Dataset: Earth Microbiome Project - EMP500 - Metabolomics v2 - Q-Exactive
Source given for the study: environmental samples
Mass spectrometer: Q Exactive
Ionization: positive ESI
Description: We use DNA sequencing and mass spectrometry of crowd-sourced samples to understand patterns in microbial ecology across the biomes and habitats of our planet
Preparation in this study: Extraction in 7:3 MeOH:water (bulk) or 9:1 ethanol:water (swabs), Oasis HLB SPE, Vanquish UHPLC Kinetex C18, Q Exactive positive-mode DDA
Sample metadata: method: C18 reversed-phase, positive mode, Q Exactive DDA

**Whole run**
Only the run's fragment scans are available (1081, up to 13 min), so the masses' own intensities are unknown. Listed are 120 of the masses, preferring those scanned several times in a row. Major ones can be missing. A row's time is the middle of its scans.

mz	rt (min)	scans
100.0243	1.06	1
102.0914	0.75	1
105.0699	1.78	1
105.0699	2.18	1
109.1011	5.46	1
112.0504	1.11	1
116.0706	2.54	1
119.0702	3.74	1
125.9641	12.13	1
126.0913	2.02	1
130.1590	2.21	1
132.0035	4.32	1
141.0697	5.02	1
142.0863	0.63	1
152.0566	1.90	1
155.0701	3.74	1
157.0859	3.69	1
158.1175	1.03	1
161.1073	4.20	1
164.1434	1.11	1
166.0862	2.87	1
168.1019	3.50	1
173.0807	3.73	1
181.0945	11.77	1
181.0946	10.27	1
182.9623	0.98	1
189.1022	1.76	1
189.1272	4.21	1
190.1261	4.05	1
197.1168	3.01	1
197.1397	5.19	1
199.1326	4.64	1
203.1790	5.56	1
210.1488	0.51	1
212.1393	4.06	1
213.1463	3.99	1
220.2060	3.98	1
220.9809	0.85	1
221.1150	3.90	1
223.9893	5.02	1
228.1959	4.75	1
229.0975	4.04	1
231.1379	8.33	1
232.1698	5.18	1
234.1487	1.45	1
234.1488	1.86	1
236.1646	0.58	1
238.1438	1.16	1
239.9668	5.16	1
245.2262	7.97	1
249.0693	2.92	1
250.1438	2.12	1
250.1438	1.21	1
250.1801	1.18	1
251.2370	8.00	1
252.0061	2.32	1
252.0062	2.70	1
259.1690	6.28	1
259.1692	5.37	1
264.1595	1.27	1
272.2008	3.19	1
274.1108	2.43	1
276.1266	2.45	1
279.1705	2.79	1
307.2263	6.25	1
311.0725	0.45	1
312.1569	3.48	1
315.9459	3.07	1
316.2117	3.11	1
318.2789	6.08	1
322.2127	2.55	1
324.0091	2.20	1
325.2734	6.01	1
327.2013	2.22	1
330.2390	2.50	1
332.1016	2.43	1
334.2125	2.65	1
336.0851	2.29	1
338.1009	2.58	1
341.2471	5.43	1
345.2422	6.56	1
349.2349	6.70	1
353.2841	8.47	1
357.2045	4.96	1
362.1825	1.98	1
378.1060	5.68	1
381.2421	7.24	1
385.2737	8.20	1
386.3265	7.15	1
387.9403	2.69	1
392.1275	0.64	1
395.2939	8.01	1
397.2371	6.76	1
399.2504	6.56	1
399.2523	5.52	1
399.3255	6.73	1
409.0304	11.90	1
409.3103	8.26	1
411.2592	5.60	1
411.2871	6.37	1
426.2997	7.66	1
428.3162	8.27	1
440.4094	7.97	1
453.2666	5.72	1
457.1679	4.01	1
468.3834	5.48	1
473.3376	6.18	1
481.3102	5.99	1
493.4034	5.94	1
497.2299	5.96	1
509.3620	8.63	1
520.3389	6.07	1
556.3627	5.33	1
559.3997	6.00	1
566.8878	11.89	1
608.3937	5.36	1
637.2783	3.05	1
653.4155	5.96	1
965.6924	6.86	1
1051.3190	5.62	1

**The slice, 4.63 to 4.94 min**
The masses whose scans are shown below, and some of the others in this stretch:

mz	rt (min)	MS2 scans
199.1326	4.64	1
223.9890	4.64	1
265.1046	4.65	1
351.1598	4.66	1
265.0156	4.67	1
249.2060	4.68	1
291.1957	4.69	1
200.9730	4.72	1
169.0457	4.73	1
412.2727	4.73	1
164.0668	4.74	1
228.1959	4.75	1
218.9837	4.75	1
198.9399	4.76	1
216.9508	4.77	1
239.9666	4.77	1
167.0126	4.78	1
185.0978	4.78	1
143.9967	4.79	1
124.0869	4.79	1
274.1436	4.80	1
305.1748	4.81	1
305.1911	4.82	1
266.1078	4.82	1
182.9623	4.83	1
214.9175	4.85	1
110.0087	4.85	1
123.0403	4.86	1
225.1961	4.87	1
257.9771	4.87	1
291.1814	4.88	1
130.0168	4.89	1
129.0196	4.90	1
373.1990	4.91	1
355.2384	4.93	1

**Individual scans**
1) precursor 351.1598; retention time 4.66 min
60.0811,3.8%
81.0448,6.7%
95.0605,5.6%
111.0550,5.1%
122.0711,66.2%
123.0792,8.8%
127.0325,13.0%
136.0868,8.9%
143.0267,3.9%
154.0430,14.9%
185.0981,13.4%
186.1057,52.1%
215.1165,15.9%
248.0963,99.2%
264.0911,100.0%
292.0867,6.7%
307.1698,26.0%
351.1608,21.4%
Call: Tentative formulas, best first: C15H23N6O2S+, score 0.25. Precursor loses CO2 to 307.1698. Low-mass fragments fit 136.0868 C7H10N3+, 122.0711 C6H8N3+, 111.0550 C5H7N2O+, 95.0605 C5H7N2+, 81.0448 C4H5N2+.

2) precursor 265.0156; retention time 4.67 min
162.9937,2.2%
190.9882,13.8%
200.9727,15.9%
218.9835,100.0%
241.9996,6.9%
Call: Likely metal adduct ion. (p = 0.66)

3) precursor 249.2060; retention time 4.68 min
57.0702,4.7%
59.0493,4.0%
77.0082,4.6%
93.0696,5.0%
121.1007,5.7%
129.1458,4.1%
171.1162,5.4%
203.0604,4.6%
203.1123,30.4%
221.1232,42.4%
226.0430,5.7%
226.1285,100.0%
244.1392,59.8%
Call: Best ion formula, uncertain: C13H29O4+. This scan alone may not settle the call. Some main peaks are unassigned, so the spectrum may be mixed.

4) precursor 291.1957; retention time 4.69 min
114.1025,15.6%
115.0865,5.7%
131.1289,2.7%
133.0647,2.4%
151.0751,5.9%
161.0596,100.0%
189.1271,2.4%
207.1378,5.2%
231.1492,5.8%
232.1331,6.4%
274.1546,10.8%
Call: [M+H]+ of C18H26O3; probably Octinoxate, CCCCC(CC)COC(=O)C=Cc1ccc(OC)cc1 or a near isomer. (p = 0.74).
Candidates for C18H26O3 [M+H]+, with the chance of each: Octinoxate, CCCCC(CC)COC(=O)C=Cc1ccc(OC)cc1 (21%) | octyl 3-(4-methoxyphenyl)prop-2-enoate, CCCCCCCCOC(=O)C=Cc1ccc(OC)cc1 (15%) | octan-2-yl (E)-3-(4-methoxyphenyl)prop-2-enoate, CCCCCCC(C)OC(=O)C=Cc1ccc(OC)cc1 (4%) | other (60%)
Peak formulas, by exact mass: 151.0751 C9H11O2+ | 161.0596 C10H9O2+ | 207.1378 C13H19O2+

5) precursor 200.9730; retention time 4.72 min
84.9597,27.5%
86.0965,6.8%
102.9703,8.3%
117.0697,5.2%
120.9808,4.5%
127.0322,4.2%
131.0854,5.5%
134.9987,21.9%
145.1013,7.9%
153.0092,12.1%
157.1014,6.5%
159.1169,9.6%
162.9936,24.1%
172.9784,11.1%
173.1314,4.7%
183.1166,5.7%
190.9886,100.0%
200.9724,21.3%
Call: Reads as calcium adduct ion (CaC8H3NO3+). (p = 0.93)

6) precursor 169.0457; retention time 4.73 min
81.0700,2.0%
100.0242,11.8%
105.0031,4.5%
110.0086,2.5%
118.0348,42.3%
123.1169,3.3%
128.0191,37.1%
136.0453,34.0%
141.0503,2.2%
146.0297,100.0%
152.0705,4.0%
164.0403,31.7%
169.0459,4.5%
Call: Reads as magnesium adduct ion (MgC5H9N2O3+). (p = 0.85)

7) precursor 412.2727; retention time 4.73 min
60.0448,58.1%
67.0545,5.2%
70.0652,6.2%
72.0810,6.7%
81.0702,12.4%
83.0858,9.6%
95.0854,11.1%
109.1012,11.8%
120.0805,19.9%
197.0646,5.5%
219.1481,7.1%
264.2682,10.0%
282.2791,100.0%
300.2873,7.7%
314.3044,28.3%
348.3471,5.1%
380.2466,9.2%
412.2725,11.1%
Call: Tentative formulas, best first: C19H42NO6S+, score 0.15. Low-mass fragments fit 120.0805 C8H10N+, 109.1012 C8H13+, 95.0854 C7H11+, 83.0858 C6H11+, 81.0702 C6H9+, 72.0810 C4H10N+, 70.0652 C4H8N+, 67.0545 C5H7+, 60.0448 C2H6NO+. Commonly read as 120.0805 (phenylalanine immonium), though other structures fit.

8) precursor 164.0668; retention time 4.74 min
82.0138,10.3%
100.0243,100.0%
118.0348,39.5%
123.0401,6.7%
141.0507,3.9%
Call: Reads as magnesium adduct ion (MgC6H10N3O+). (p = 0.56)

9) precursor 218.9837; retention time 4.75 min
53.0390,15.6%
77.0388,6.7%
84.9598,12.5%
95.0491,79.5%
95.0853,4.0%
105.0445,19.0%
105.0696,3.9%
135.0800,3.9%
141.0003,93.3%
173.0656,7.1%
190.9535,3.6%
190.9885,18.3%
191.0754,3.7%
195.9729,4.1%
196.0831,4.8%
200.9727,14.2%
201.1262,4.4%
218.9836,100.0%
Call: Best ion formula, uncertain: C7H4N2NaO3S+. This spectrum alone may not be enough to confirm it. Some main peaks are unassigned, so the spectrum may be mixed.

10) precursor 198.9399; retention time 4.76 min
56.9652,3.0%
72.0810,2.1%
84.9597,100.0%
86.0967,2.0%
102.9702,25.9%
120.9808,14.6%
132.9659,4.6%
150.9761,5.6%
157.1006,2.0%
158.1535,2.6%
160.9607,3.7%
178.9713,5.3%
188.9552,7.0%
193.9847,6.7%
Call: Likely inorganic or metal-containing ion. (p = 0.80)

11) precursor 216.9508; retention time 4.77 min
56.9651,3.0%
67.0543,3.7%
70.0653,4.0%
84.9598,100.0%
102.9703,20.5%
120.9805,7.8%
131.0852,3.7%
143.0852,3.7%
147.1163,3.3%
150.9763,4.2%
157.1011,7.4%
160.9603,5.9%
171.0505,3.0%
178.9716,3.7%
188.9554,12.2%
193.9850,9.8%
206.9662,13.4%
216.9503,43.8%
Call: Likely inorganic or metal-containing ion. (p = 0.80)

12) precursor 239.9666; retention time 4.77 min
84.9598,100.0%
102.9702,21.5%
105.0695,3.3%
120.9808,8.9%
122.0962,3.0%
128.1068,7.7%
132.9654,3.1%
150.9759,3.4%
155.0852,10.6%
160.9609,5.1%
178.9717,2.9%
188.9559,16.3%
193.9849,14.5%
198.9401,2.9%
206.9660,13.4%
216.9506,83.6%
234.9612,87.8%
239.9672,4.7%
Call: Likely inorganic or metal-containing ion. (p = 0.80)

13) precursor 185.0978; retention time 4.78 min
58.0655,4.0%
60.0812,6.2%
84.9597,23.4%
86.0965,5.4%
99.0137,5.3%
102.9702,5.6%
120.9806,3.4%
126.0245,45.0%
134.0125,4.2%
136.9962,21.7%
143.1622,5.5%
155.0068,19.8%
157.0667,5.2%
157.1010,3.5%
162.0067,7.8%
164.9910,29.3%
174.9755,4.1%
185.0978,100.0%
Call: Precursor loses C2H4 to 157.0667, C3H9N to 126.0245. Low-mass fragments fit 157.1010 C12H13+, 60.0812 C3H10N+.

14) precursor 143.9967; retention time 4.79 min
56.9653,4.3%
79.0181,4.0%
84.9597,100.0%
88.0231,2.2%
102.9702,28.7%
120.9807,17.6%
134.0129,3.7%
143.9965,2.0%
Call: Reads as calcium adduct ion (CaC4H5N2Na+). (p = 0.80)

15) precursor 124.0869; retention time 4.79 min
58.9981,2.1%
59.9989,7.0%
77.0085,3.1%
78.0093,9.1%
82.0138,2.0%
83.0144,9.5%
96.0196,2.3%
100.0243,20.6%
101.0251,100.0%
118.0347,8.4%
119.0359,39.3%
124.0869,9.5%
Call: Best ion formula, uncertain: C6H10N3+. This spectrum alone may not be enough to confirm it. Some main peaks are unassigned, so the spectrum may be mixed.

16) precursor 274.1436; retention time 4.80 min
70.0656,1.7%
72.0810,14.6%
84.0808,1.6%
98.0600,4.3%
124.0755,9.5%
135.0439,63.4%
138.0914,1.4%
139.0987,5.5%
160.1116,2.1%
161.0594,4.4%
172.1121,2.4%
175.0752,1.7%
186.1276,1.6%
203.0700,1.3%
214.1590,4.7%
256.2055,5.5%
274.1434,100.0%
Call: Tentatively Piperamide-C5:1, O=C(C=CCCc1ccc2c(c1)OCO2)N1CCCC1 (C16H19NO3, [M+H]+). (p = 0.66). Likely class: Benzodioxoles.
Candidates for C16H19NO3 [M+H]+, with the chance of each: Piperamide-C5:1, O=C(C=CCCc1ccc2c(c1)OCO2)N1CCCC1 (66%) | other (34%)
Peak formulas, by exact mass: 72.0810 C4H10N+ | 98.0600 C5H8NO+ | 124.0755 C7H10NO+ | 135.0439 C8H7O2+ | 161.0594 C10H9O2+ | 274.1434 C16H20NO3+ precursor

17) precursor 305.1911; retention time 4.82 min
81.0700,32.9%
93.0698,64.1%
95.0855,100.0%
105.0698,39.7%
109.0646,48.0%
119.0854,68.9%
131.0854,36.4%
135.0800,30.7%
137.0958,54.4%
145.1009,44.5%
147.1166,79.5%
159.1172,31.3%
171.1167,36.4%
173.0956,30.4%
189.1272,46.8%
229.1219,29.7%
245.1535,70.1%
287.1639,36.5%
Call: Tentative formulas, best first: C19H26FO2+, score 0.20. Low-mass fragments fit 171.1167 C13H15+, 159.1172 C12H15+, 147.1166 C11H15+, 145.1009 C11H13+, 137.0958 C9H13O+, 135.0800 C9H11O+, 131.0854 C10H11+, 119.0854 C9H11+, 109.0646 C7H9O+, 105.0698 C8H9+, 95.0855 C7H11+, 93.0698 C7H9+, 81.0700 C6H9+.

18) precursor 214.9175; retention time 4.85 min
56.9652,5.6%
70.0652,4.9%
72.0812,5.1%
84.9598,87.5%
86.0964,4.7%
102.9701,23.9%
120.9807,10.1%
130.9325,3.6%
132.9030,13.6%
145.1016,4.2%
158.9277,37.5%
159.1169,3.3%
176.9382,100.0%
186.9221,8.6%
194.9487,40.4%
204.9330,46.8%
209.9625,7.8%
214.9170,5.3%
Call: Likely inorganic or metal-containing ion. (p = 0.80)

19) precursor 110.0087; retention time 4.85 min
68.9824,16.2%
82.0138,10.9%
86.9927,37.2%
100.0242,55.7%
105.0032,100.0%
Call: Reads as magnesium adduct ion (MgC3H4NO2+). (p = 0.96)

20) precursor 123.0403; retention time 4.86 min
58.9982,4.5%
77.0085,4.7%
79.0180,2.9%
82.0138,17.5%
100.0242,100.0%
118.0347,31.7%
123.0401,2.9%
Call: Reads as magnesium adduct ion (MgC4H7N2O+). (p = 0.89)

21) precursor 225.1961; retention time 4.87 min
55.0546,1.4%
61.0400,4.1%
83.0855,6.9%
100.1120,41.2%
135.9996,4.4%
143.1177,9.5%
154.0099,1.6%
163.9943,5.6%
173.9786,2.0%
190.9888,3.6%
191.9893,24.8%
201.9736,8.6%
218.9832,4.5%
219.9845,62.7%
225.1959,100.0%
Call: Best ion formula, uncertain: C13H25N2O+.

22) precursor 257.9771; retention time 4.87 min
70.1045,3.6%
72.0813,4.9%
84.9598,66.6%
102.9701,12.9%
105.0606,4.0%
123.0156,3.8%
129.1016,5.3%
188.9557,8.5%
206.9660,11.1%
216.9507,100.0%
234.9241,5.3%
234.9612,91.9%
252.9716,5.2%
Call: Likely inorganic or metal-containing ion. (p = 0.80)

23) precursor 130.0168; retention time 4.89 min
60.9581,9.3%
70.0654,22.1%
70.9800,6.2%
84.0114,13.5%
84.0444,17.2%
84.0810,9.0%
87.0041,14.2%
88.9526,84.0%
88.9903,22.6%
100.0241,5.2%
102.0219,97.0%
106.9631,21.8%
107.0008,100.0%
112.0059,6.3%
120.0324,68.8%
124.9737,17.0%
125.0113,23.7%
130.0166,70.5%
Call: Precursor loses CO to 102.0219, CH2O2 to 84.0114.

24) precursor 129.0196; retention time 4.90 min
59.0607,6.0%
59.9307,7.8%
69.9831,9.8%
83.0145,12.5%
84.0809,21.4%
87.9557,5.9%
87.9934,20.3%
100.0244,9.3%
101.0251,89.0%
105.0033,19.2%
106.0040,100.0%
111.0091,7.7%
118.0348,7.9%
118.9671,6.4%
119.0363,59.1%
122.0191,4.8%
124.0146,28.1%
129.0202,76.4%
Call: Precursor loses CO to 101.0251, CH2O2 to 83.0145.

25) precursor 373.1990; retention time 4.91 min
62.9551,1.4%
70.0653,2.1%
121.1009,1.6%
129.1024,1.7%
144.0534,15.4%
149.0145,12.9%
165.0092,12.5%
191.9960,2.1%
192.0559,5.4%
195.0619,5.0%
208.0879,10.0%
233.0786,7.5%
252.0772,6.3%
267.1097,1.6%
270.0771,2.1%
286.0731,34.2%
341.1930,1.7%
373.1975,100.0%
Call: Best ion formula, uncertain: C20H30NaO5+. This scan alone may not settle the call.

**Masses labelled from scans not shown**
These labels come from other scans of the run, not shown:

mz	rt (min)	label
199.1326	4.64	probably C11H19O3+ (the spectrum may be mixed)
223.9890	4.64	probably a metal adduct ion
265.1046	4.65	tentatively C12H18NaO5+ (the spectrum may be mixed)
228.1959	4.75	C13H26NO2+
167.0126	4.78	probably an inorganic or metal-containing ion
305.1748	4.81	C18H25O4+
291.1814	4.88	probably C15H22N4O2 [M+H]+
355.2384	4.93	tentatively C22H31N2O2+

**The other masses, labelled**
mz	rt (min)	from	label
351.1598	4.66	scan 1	unknown
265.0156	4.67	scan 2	probably a metal adduct ion
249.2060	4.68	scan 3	tentatively C13H29O4+ (the spectrum may be mixed)
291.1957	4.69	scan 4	likely Octinoxate or an isomer, C18H26O3 [M+H]+, usually a lab contaminant
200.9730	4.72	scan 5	probably a calcium adduct ion
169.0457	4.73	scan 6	probably a magnesium adduct ion
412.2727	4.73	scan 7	unknown
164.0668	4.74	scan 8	probably a magnesium adduct ion
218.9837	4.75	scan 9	tentatively C7H4N2NaO3S+ (the spectrum may be mixed)
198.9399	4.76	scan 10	probably an inorganic or metal-containing ion
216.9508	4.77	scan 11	probably an inorganic or metal-containing ion
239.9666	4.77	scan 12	probably an inorganic or metal-containing ion
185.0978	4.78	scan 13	unknown
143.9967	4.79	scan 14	probably a calcium adduct ion
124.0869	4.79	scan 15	tentatively C6H10N3+ (the spectrum may be mixed)
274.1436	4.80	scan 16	tentatively Piperamide-C5:1, C16H19NO3 [M+H]+
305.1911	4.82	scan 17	unknown
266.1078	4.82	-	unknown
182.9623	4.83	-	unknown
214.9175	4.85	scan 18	probably an inorganic or metal-containing ion
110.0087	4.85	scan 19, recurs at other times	probably a magnesium adduct ion (perhaps background, or a peak's tail)
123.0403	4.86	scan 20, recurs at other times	probably a magnesium adduct ion (perhaps background, or a peak's tail)
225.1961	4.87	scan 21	tentatively C13H25N2O+
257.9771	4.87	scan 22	probably an inorganic or metal-containing ion
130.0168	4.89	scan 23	unknown
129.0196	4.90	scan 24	unknown
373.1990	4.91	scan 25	tentatively C20H30NaO5+